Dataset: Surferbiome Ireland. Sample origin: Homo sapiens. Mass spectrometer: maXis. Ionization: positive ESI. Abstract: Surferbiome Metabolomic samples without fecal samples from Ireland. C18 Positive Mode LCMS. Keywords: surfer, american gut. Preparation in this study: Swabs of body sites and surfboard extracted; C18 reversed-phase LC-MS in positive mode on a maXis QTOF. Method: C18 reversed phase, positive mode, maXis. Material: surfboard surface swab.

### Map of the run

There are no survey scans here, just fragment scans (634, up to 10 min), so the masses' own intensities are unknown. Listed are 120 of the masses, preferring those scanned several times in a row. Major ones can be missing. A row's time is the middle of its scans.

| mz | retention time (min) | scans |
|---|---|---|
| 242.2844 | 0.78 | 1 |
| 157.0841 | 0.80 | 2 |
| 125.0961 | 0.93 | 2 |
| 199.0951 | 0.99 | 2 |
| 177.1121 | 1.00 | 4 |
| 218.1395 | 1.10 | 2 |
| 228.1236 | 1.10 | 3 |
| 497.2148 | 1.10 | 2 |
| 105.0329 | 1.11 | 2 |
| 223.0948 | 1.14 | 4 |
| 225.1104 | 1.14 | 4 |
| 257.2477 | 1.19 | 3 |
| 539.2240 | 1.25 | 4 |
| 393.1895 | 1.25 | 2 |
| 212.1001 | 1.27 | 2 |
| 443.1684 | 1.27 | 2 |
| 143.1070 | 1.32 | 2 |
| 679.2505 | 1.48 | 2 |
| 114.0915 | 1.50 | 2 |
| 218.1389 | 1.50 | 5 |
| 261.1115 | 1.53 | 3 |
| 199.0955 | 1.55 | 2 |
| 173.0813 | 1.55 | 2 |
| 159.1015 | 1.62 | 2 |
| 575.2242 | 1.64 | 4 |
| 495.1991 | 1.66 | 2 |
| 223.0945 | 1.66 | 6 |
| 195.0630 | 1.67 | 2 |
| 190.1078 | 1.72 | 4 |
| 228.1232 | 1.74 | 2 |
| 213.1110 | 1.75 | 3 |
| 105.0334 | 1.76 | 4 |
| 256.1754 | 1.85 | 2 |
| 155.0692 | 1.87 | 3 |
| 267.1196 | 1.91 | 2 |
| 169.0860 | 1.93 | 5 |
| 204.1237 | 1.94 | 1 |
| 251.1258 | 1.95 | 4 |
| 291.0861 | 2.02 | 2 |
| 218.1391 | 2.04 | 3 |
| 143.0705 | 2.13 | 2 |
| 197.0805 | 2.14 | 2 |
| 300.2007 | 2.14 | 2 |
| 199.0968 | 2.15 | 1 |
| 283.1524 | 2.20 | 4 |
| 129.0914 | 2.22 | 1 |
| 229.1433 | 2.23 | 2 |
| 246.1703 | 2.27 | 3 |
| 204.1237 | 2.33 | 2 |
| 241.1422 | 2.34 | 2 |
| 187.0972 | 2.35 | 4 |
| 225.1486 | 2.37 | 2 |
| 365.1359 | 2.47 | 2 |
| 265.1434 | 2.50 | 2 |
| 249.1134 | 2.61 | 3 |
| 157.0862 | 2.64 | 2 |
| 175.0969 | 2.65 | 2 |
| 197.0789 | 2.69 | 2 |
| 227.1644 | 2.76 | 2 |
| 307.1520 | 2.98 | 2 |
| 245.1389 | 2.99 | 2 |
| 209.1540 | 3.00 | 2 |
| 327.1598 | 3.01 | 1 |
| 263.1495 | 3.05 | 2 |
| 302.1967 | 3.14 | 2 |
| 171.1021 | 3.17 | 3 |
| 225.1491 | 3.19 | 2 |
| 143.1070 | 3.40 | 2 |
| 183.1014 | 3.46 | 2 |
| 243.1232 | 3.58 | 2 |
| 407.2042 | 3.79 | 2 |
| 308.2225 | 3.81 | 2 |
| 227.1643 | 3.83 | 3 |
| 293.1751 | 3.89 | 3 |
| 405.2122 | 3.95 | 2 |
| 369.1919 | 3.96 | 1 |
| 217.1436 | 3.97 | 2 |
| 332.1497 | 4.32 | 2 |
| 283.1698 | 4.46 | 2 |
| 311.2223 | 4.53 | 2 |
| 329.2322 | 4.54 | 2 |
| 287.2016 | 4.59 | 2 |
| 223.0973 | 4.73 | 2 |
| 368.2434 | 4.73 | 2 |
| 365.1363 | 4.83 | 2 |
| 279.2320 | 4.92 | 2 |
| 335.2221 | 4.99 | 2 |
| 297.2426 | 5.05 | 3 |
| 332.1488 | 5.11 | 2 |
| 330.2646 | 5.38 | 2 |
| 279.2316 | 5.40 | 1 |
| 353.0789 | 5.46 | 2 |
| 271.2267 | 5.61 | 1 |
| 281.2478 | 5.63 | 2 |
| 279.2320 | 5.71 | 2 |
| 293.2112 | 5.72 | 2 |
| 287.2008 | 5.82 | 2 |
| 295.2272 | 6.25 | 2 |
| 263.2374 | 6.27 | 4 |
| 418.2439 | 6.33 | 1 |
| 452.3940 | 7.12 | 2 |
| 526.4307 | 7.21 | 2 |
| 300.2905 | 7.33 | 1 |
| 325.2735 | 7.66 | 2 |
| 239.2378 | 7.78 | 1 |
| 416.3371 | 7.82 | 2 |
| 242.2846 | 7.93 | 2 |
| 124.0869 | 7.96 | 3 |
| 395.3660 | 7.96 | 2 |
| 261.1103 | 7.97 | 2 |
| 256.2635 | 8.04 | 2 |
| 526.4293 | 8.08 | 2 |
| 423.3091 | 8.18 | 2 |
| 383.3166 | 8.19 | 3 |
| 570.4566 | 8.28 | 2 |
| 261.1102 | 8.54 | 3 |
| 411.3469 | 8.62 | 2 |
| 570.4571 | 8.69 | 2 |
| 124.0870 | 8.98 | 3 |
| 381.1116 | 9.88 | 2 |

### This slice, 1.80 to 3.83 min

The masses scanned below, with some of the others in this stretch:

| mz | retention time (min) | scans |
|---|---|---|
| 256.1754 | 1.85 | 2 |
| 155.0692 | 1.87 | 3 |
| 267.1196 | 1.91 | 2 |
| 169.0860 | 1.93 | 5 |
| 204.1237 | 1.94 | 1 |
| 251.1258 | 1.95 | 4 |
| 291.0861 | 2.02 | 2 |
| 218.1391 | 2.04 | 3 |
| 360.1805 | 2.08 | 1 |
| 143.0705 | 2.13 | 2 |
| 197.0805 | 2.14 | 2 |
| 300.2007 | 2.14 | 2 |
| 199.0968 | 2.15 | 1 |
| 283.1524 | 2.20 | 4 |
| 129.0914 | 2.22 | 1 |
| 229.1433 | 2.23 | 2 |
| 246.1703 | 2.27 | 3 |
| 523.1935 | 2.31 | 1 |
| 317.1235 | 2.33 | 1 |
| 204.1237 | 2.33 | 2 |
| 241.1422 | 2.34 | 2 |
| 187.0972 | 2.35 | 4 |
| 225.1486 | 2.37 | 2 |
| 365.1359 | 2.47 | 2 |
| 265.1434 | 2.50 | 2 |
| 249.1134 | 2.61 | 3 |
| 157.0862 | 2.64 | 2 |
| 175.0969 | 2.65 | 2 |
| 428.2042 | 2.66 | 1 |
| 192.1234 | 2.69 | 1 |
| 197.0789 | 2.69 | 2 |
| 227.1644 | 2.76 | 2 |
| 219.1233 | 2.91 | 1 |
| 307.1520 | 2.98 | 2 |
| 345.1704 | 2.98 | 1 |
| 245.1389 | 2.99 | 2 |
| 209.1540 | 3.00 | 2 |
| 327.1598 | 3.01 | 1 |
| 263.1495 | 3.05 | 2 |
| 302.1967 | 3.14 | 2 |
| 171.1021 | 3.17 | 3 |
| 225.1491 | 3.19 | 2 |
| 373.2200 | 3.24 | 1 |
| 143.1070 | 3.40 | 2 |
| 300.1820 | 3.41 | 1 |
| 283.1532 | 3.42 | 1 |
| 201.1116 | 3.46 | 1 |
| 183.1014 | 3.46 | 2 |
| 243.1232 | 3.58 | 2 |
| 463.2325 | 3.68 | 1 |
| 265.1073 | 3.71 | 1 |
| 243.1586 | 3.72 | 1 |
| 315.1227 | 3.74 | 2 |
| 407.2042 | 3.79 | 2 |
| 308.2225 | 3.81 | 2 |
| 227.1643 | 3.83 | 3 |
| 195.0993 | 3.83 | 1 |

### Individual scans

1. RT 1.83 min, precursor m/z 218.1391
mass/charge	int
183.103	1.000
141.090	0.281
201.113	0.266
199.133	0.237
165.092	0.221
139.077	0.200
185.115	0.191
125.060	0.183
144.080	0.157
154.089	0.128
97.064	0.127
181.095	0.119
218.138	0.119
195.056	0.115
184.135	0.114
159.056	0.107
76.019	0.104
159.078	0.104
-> The ion is C10H20NO4+.

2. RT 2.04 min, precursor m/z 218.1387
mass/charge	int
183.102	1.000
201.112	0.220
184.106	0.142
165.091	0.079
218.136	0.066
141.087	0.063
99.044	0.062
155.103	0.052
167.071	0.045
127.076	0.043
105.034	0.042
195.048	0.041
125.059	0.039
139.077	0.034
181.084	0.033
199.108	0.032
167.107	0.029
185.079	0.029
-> Ion C10H20NO4+, likely [M+NH4]+ of C10H16O4; structure open.
Annotated peaks: 99.044 C5H7O2+ | 105.034 C7H5O+ | 127.076 C7H11O2+ loss of C3H9NO2 | 165.091 C10H13O2+ loss of 2 H2O + NH3 | 183.102 C10H15O3+ loss of H2O + NH3 | 201.112 C10H17O4+ loss of NH3
Ranked candidates for C10H16O4 [M+NH4]+: 6,9-dioxo-decanoic acid, CC(=O)CCC(=O)CCCCC(=O)O (32%) | 2-[1-(carboxymethyl)cyclohexyl]acetic acid, O=C(O)CC1(CC(=O)O)CCCCC1 (5%) | none of these (63%)

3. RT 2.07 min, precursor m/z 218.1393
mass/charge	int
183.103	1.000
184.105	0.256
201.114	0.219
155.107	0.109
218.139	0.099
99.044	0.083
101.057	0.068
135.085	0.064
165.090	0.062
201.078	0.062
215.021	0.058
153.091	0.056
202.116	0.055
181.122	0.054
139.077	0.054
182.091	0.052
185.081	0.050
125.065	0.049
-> Ion C10H20NO4+, likely [M+NH4]+ of C10H16O4; structure open. A better scan would help confirm this.
Annotated peaks: 99.044 C5H7O2+ | 153.091 C9H13O2+ | 155.107 C9H15O2+ loss of CH5NO2 | 165.090 C10H13O2+ loss of 2 H2O + NH3 | 183.103 C10H15O3+ loss of H2O + NH3 | 218.139 precursor
Ranked candidates for C10H16O4 [M+NH4]+: 6,9-dioxo-decanoic acid, CC(=O)CCC(=O)CCCCC(=O)O (29%) | 2-[1-(carboxymethyl)cyclohexyl]acetic acid, O=C(O)CC1(CC(=O)O)CCCCC1 (4%) | none of these (67%)

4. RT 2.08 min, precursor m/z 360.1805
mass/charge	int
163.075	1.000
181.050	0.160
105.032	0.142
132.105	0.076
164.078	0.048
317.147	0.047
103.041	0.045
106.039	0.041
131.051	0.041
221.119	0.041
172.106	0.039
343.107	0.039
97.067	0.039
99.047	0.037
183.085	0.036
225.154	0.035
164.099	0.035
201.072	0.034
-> The ion is C20H26NO5+.
Annotated peaks: 163.075 C10H11O2+ | 181.050 C9H9O4+

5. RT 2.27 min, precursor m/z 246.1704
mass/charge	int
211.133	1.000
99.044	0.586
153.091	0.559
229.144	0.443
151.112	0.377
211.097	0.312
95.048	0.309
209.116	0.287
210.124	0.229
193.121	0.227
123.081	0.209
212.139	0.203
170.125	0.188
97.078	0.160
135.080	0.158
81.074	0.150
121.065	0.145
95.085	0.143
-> Ion C12H24NO4+, likely [M+NH4]+ of C12H20O4; structure open.
Annotated peaks: 95.085 C7H11+ | 99.044 C5H7O2+ | 121.065 C8H9O+ | 123.081 C8H11O+ | 135.080 C9H11O+ | 151.112 C10H15O+ | 153.091 C9H13O2+ | 193.121 C12H17O2+ loss of 2 H2O + NH3 | 210.124 C12H18O3+• | 211.133 C12H19O3+ loss of H2O + NH3 | 229.144 C12H21O4+ loss of NH3
Ranked candidates for C12H20O4 [M+NH4]+: CC(=O)CCC(=O)CCCCCCC(=O)O (in silico) (12%) | 9,12-Dioxo-dodecanoic acid, O=CCCC(=O)CCCCCCCC(=O)O (7%) | methyl 7,10-dioxoundecanoate, COC(=O)CCCCCC(=O)CCC(C)=O (3%) | none of these (78%)

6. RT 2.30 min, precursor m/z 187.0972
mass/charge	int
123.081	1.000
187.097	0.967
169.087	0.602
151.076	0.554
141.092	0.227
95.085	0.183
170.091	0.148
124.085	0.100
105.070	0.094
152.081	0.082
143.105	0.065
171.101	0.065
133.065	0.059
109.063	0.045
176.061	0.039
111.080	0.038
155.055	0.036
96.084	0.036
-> Ion C9H15O4+, likely [M+H]+ of C9H14O4; structure open.
Annotated peaks: 95.085 C7H11+ loss of C2H4O4 | 105.070 C8H9+ | 123.081 C8H11O+ loss of CH2O2 + H2O | 133.065 C9H9O+ loss of 3 H2O | 141.092 C8H13O2+ loss of CH2O2 | 151.076 C9H11O2+ loss of 2 H2O | 187.097 precursor
Ranked candidates for C9H14O4 [M+H]+: 3-(7-oxooxepan-2-yl)propanoic acid, O=C(O)CCC1CCCCC(=O)O1 (6%) | none of these (94%)

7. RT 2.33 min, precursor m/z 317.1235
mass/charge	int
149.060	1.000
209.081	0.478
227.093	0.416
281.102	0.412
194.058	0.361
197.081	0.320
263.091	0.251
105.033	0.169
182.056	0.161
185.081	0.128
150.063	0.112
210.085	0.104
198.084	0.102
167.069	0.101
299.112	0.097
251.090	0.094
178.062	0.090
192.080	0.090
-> The ion is C14H21O8+. Possibly formed in the source.
Annotated peaks: 105.033 C7H5O+ | 149.060 C9H9O2+ | 185.081 C9H13O4+ | 194.058 C10H10O4+• | 197.081 C10H13O4+ | 209.081 C11H13O4+ | 251.090 C13H15O5+ | 263.091 C14H15O5+ loss of 3 H2O | 281.102 C14H17O6+ loss of 2 H2O | 299.112 C14H19O7+ loss of H2O

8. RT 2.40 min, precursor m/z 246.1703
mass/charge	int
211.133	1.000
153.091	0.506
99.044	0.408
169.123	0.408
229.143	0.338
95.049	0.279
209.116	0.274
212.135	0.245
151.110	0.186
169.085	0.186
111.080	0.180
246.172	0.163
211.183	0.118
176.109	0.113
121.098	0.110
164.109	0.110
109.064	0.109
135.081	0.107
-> Ion C12H24NO4+, likely [M+NH4]+ of C12H20O4; structure open.
Annotated peaks: 95.049 C6H7O+ | 99.044 C5H7O2+ | 109.064 C7H9O+ | 111.080 C7H11O+ | 135.081 C9H11O+ | 153.091 C9H13O2+ | 169.085 C9H13O3+ | 211.133 C12H19O3+ loss of H2O + NH3 | 229.143 C12H21O4+ loss of NH3 | 246.172 precursor

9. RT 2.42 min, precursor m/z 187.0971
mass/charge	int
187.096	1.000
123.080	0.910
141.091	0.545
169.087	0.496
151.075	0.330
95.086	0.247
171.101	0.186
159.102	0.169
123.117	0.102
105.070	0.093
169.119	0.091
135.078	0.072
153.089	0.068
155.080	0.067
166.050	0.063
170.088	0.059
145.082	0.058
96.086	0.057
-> The ion is C9H15O4+.
Annotated peaks: 95.086 C7H11+ loss of C2H4O4 | 105.070 C8H9+ | 123.080 C8H11O+ loss of CH2O2 + H2O | 141.091 C8H13O2+ loss of CH2O2 | 151.075 C9H11O2+ loss of 2 H2O | 159.102 C8H15O3+ loss of CO | 169.087 C9H13O3+ loss of H2O | 187.096 precursor

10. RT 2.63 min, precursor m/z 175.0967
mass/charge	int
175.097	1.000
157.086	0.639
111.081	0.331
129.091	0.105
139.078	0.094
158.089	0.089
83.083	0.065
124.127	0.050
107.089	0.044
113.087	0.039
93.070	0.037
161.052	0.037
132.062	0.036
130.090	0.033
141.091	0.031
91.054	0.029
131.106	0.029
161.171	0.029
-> Ion C8H15O4+, likely [M+H]+ of C8H14O4; structure open.
Annotated peaks: 91.054 C7H7+ | 93.070 C7H9+ | 111.081 C7H11O+ loss of CH2O2 + H2O | 129.091 C7H13O2+ loss of CH2O2 | 131.106 C7H15O2+ loss of CO2 | 157.086 C8H13O3+ loss of H2O | 175.097 precursor
Ranked candidates for C8H14O4 [M+H]+: Suberic acid, O=C(O)CCCCCCC(=O)O (28%) | none of these (72%)

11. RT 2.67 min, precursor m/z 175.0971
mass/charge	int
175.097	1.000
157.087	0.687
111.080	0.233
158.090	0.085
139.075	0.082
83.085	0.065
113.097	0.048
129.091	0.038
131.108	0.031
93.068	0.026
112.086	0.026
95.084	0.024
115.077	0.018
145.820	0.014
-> The ion is C8H15O4+.
Annotated peaks: 83.085 C6H11+ loss of C2H4O4 | 111.080 C7H11O+ loss of CH2O2 + H2O | 113.097 C7H13O+ loss of CH2O3 | 129.091 C7H13O2+ loss of CH2O2 | 131.108 C7H15O2+ loss of CO2 | 139.075 C8H11O2+ loss of 2 H2O | 157.087 C8H13O3+ loss of H2O | 175.097 precursor

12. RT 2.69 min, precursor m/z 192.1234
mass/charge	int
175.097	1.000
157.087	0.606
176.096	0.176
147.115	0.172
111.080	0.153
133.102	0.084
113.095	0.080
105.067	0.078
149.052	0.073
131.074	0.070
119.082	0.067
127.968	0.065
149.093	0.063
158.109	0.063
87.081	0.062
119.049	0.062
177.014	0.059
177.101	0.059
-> Appears at about the same time as scan 10, and the two masses fit one molecule, C8H14O4, as [M+H]+ there and [M+NH4]+ here. So this ion is probably C8H18NO4+.
Annotated peaks: 87.081 C5H11O+ | 111.080 C7H11O+ | 113.095 C7H13O+ loss of CH5NO3 | 157.087 C8H13O3+ loss of H2O + NH3 | 175.097 C8H15O4+ loss of NH3

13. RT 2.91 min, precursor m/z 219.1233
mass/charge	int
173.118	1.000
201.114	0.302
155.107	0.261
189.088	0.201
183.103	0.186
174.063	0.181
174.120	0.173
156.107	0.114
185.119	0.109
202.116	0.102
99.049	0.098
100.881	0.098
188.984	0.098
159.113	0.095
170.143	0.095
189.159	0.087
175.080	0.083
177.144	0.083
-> Ion C10H19O5+, likely [M+H]+ of C10H18O5; structure open.
Annotated peaks: 155.107 C9H15O2+ loss of CH2O2 + H2O | 173.118 C9H17O3+ loss of CH2O2 | 183.103 C10H15O3+ loss of 2 H2O

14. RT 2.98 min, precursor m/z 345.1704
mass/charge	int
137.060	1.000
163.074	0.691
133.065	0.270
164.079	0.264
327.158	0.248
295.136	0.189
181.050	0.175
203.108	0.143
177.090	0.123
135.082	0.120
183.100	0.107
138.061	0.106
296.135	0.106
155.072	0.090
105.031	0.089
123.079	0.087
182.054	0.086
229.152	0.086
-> Tentatively Secoisolariciresinol, COc1cc(CC(CO)C(CO)Cc2ccc(O)c(OC)c2)ccc1O (C20H26O6, [M+H-H2O]+).
Annotated peaks: 133.065 C9H9O+ | 137.060 C8H9O2+ | 163.074 C10H11O2+ | 177.090 C11H13O2+ | 181.050 C9H9O4+ | 183.100 C10H15O3+ | 203.108 C13H15O2+ | 327.158 C20H23O4+ loss of H2O
Ranked candidates: Secoisolariciresinol, COc1cc(CC(CO)C(CO)Cc2ccc(O)c(OC)c2)ccc1O as [M+H-H2O]+ (56%) | 3,4-Divanillyltetrahydrofuran, COc1cc(CC2COCC2Cc2ccc(O)c(OC)c2)ccc1O as [M+H]+ (20%) | none of these (24%)

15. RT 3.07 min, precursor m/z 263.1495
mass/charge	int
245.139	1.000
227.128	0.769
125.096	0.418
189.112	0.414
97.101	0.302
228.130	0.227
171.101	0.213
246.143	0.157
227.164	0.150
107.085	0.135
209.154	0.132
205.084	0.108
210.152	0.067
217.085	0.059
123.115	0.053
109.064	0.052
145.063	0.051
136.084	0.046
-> Ion C12H23O6+, likely [M+H]+ of C12H22O6; structure open. Likely class: Hydroxy acids and derivatives.
Annotated peaks: 97.101 C7H13+ | 107.085 C8H11+ | 125.096 C8H13O+ | 171.101 C9H15O3+ loss of C3H8O3 | 189.112 C9H17O4+ loss of C3H6O2 | 227.128 C12H19O4+ loss of 2 H2O | 245.139 C12H21O5+ loss of H2O

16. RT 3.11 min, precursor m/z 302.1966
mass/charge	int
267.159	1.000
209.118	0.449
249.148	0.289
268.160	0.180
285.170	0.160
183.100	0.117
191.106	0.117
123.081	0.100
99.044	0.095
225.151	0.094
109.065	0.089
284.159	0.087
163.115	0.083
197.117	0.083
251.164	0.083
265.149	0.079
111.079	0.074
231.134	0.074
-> Ion C15H28NO5+, likely [M+NH4]+ of C15H24O5; structure open.
Annotated peaks: 99.044 C5H7O2+ | 109.065 C7H9O+ | 123.081 C8H11O+ | 191.106 C12H15O2+ | 197.117 C11H17O3+ | 209.118 C12H17O3+ | 249.148 C15H21O3+ loss of 2 H2O + NH3 | 267.159 C15H23O4+ loss of H2O + NH3 | 285.170 C15H25O5+ loss of NH3

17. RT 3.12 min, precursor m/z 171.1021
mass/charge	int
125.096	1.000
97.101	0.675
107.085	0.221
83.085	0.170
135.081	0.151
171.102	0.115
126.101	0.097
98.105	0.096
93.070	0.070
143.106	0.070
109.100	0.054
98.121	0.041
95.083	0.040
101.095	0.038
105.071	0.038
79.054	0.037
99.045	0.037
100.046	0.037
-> The ion is C9H15O3+.
Annotated peaks: 83.085 C6H11+ loss of C3H4O3 | 93.070 C7H9+ loss of C2H6O3 | 97.101 C7H13+ loss of C2H2O3 | 107.085 C8H11+ loss of CH2O2 + H2O | 109.100 C8H13+ loss of CH2O3 | 125.096 C8H13O+ loss of CH2O2 | 135.081 C9H11O+ loss of 2 H2O | 143.106 C8H15O2+ loss of CO | 171.102 precursor

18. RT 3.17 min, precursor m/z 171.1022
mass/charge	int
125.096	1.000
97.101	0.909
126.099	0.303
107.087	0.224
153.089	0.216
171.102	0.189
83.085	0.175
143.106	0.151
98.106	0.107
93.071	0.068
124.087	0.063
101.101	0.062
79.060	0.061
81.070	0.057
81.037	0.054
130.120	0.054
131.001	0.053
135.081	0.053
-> The ion is C9H15O3+.
Annotated peaks: 81.070 C6H9+ loss of C3H6O3 | 83.085 C6H11+ loss of C3H4O3 | 93.071 C7H9+ loss of C2H6O3 | 97.101 C7H13+ loss of C2H2O3 | 125.096 C8H13O+ loss of CH2O2 | 135.081 C9H11O+ loss of 2 H2O | 143.106 C8H15O2+ loss of CO | 171.102 precursor
Ranked candidates for C9H14O3 [M+H]+: 3-butyl-3-methyloxolane-2,5-dione, CCCCC1(C)CC(=O)OC1=O (6%) | 4-butyloxane-2,6-dione, CCCCC1CC(=O)OC(=O)C1 (4%) | none of these (90%)

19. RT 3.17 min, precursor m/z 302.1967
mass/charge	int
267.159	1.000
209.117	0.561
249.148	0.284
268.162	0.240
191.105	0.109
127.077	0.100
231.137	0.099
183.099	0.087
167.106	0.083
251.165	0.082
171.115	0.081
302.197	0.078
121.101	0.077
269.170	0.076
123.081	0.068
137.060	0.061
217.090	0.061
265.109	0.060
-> Ion C15H28NO5+, likely [M+NH4]+ of C15H24O5; structure open.
Annotated peaks: 121.101 C9H13+ | 123.081 C8H11O+ | 137.060 C8H9O2+ | 167.106 C10H15O2+ | 209.117 C12H17O3+ | 231.137 C15H19O2+ | 249.148 C15H21O3+ loss of 2 H2O + NH3 | 267.159 C15H23O4+ loss of H2O + NH3 | 302.197 precursor

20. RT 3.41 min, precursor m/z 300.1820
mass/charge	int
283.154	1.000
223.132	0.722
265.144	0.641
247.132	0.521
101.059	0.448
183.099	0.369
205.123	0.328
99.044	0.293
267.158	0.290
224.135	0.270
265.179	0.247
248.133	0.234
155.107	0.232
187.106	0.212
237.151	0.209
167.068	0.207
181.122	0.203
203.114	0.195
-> Tentative composition C15H26NO5+.
Annotated peaks: 99.044 C5H7O2+ | 101.059 C5H9O2+ | 155.107 C9H15O2+ | 181.122 C11H17O2+ | 205.123 C13H17O2+ | 223.132 C13H19O3+ loss of C2H7NO2 | 247.132 C15H19O3+ loss of 2 H2O + NH3 | 265.144 C15H21O4+ loss of H2O + NH3 | 283.154 C15H23O5+ loss of NH3

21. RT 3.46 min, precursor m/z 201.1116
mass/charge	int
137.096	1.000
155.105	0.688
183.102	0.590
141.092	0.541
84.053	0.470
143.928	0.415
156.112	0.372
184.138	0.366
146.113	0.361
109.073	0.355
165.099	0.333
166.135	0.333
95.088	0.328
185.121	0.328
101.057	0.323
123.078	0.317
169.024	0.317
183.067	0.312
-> Tentative composition C10H17O4+. Much of the strong signal is not assigned to this ion.

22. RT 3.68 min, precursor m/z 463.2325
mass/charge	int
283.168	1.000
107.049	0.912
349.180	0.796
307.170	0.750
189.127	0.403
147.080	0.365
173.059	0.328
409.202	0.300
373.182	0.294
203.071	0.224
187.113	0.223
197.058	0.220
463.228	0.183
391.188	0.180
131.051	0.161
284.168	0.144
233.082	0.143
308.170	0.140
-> Ion C25H35O8+, likely [M+H]+ of C25H34O8; structure open.
Annotated peaks: 107.049 C7H7O+ | 147.080 C10H11O+ | 173.059 C11H9O2+ | 187.113 C13H15O+ | 189.127 C13H17O+ | 203.071 C12H11O3+ | 283.168 C19H23O2+ | 349.180 C23H25O3+ | 391.188 C25H27O4+ | 409.202 C25H29O5+ loss of 3 H2O | 463.228 precursor
Ranked candidates for C25H34O8 [M+H]+: OCC1OC(OC(CCCCc2ccc(O)cc2)CCc2ccc(O)cc2)C(O)C(O)C1O (10%) | none of these (90%)

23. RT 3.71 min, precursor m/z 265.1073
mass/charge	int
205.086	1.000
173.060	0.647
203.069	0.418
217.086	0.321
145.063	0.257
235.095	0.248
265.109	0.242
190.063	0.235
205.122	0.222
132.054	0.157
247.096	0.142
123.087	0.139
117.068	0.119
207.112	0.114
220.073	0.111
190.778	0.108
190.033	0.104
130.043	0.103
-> The ion is C14H17O5+.
Annotated peaks: 173.060 C11H9O2+ loss of C3H8O3 | 190.063 C11H10O3+• | 203.069 C12H11O3+ loss of C2H6O2 | 205.086 C12H13O3+ loss of C2H4O2 | 217.086 C13H13O3+ loss of CH4O2 | 220.073 C12H12O4+• | 235.095 C13H15O4+ loss of CH2O | 247.096 C14H15O4+ loss of H2O | 265.109 precursor

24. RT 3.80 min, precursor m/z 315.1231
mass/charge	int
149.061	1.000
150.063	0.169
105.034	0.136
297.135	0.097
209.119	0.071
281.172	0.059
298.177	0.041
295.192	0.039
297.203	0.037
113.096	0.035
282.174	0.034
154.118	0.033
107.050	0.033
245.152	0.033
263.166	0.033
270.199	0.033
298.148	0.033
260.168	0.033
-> Ion C18H19O5+, likely [M+H]+ of C18H18O5; structure open.

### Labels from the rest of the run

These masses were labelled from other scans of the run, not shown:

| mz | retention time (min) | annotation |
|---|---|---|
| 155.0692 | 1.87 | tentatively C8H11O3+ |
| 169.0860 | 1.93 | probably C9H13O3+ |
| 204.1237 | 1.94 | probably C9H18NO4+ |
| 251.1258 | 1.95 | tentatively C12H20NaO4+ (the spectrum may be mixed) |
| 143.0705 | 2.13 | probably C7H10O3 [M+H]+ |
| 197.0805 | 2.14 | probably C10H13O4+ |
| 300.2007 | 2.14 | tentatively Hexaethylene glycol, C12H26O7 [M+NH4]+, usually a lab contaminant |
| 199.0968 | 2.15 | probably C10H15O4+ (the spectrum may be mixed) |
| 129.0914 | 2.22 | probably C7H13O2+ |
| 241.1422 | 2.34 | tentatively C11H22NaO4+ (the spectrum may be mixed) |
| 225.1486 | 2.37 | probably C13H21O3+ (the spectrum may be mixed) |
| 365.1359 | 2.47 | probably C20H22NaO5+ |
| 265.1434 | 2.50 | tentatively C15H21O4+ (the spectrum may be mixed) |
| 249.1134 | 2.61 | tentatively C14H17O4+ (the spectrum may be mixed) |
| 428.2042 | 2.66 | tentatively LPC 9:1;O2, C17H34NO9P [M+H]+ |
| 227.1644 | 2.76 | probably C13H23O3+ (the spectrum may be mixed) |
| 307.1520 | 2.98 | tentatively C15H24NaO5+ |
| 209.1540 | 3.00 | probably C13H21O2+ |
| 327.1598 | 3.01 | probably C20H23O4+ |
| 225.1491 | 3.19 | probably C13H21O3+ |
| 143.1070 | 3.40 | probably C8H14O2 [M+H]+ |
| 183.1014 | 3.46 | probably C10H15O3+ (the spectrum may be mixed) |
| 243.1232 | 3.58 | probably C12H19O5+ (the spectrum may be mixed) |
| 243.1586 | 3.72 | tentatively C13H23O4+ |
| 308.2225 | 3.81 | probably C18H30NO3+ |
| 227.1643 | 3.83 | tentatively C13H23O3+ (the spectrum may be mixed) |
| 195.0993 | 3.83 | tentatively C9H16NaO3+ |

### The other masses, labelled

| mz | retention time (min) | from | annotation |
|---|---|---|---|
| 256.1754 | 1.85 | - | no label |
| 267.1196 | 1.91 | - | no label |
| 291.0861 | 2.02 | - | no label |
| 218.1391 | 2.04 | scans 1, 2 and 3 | probably C10H16O4 [M+NH4]+ |
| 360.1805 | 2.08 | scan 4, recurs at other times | C20H26NO5+ (perhaps background, or a peak's tail) |
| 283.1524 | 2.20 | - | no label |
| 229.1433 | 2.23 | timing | probably [M+H]+ of the molecule that gives 246.1703 (C12H20O4) |
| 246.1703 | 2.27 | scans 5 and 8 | probably C12H20O4 [M+NH4]+ |
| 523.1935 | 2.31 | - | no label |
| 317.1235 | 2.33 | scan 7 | C14H21O8+ |
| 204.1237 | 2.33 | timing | probably [M+NH4]+ of the molecule that gives 187.0972 (C9H14O4) |
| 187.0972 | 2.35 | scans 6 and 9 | probably C9H14O4 [M+H]+ |
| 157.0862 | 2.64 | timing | probably [M+H-H2O]+ of the molecule that gives 175.0969 (C8H14O4) |
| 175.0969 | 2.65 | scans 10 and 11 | probably C8H14O4 [M+H]+ |
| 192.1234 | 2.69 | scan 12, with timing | probably [M+NH4]+ of the molecule that gives 175.0969 (C8H14O4) |
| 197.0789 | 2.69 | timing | probably [M+Na]+ of the molecule that gives 175.0969 (C8H14O4) |
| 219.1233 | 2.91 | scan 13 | probably C10H18O5 [M+H]+ |
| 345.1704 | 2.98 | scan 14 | tentatively Secoisolariciresinol, C20H26O6 [M+H-H2O]+ |
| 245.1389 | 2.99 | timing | probably [M+H-H2O]+ of the molecule that gives 263.1495 (C12H22O6) |
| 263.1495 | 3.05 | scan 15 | probably C12H22O6 [M+H]+ |
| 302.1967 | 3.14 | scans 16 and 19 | probably C15H24O5 [M+NH4]+ |
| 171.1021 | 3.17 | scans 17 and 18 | C9H15O3+ |
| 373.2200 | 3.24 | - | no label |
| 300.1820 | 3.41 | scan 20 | tentatively C15H26NO5+ |
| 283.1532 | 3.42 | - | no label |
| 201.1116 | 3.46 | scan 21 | tentatively C10H17O4+ (the spectrum may be mixed) |
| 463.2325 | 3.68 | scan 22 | probably C25H34O8 [M+H]+ |
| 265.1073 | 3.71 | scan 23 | C14H17O5+ |
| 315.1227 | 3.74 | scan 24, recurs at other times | probably C18H18O5 [M+H]+ (perhaps background, or a peak's tail) |
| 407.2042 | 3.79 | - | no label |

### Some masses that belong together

- At 2.27 min, 2 masses probably come from one molecule, C12H20O4: 246.1703 [M+NH4]+ and 229.1433 [M+H]+.
- At 2.35 min, 2 masses probably come from one molecule, C9H14O4: 187.0972 [M+H]+ and 204.1237 [M+NH4]+.
- At 2.65 min, 4 masses probably come from one molecule, C8H14O4: 175.0969 [M+H]+, 197.0789 [M+Na]+, 192.1234 [M+NH4]+ and 157.0862 [M+H-H2O]+.
- At 3.05 min, 2 masses probably come from one molecule, C12H22O6: 263.1495 [M+H]+ and 245.1389 [M+H-H2O]+.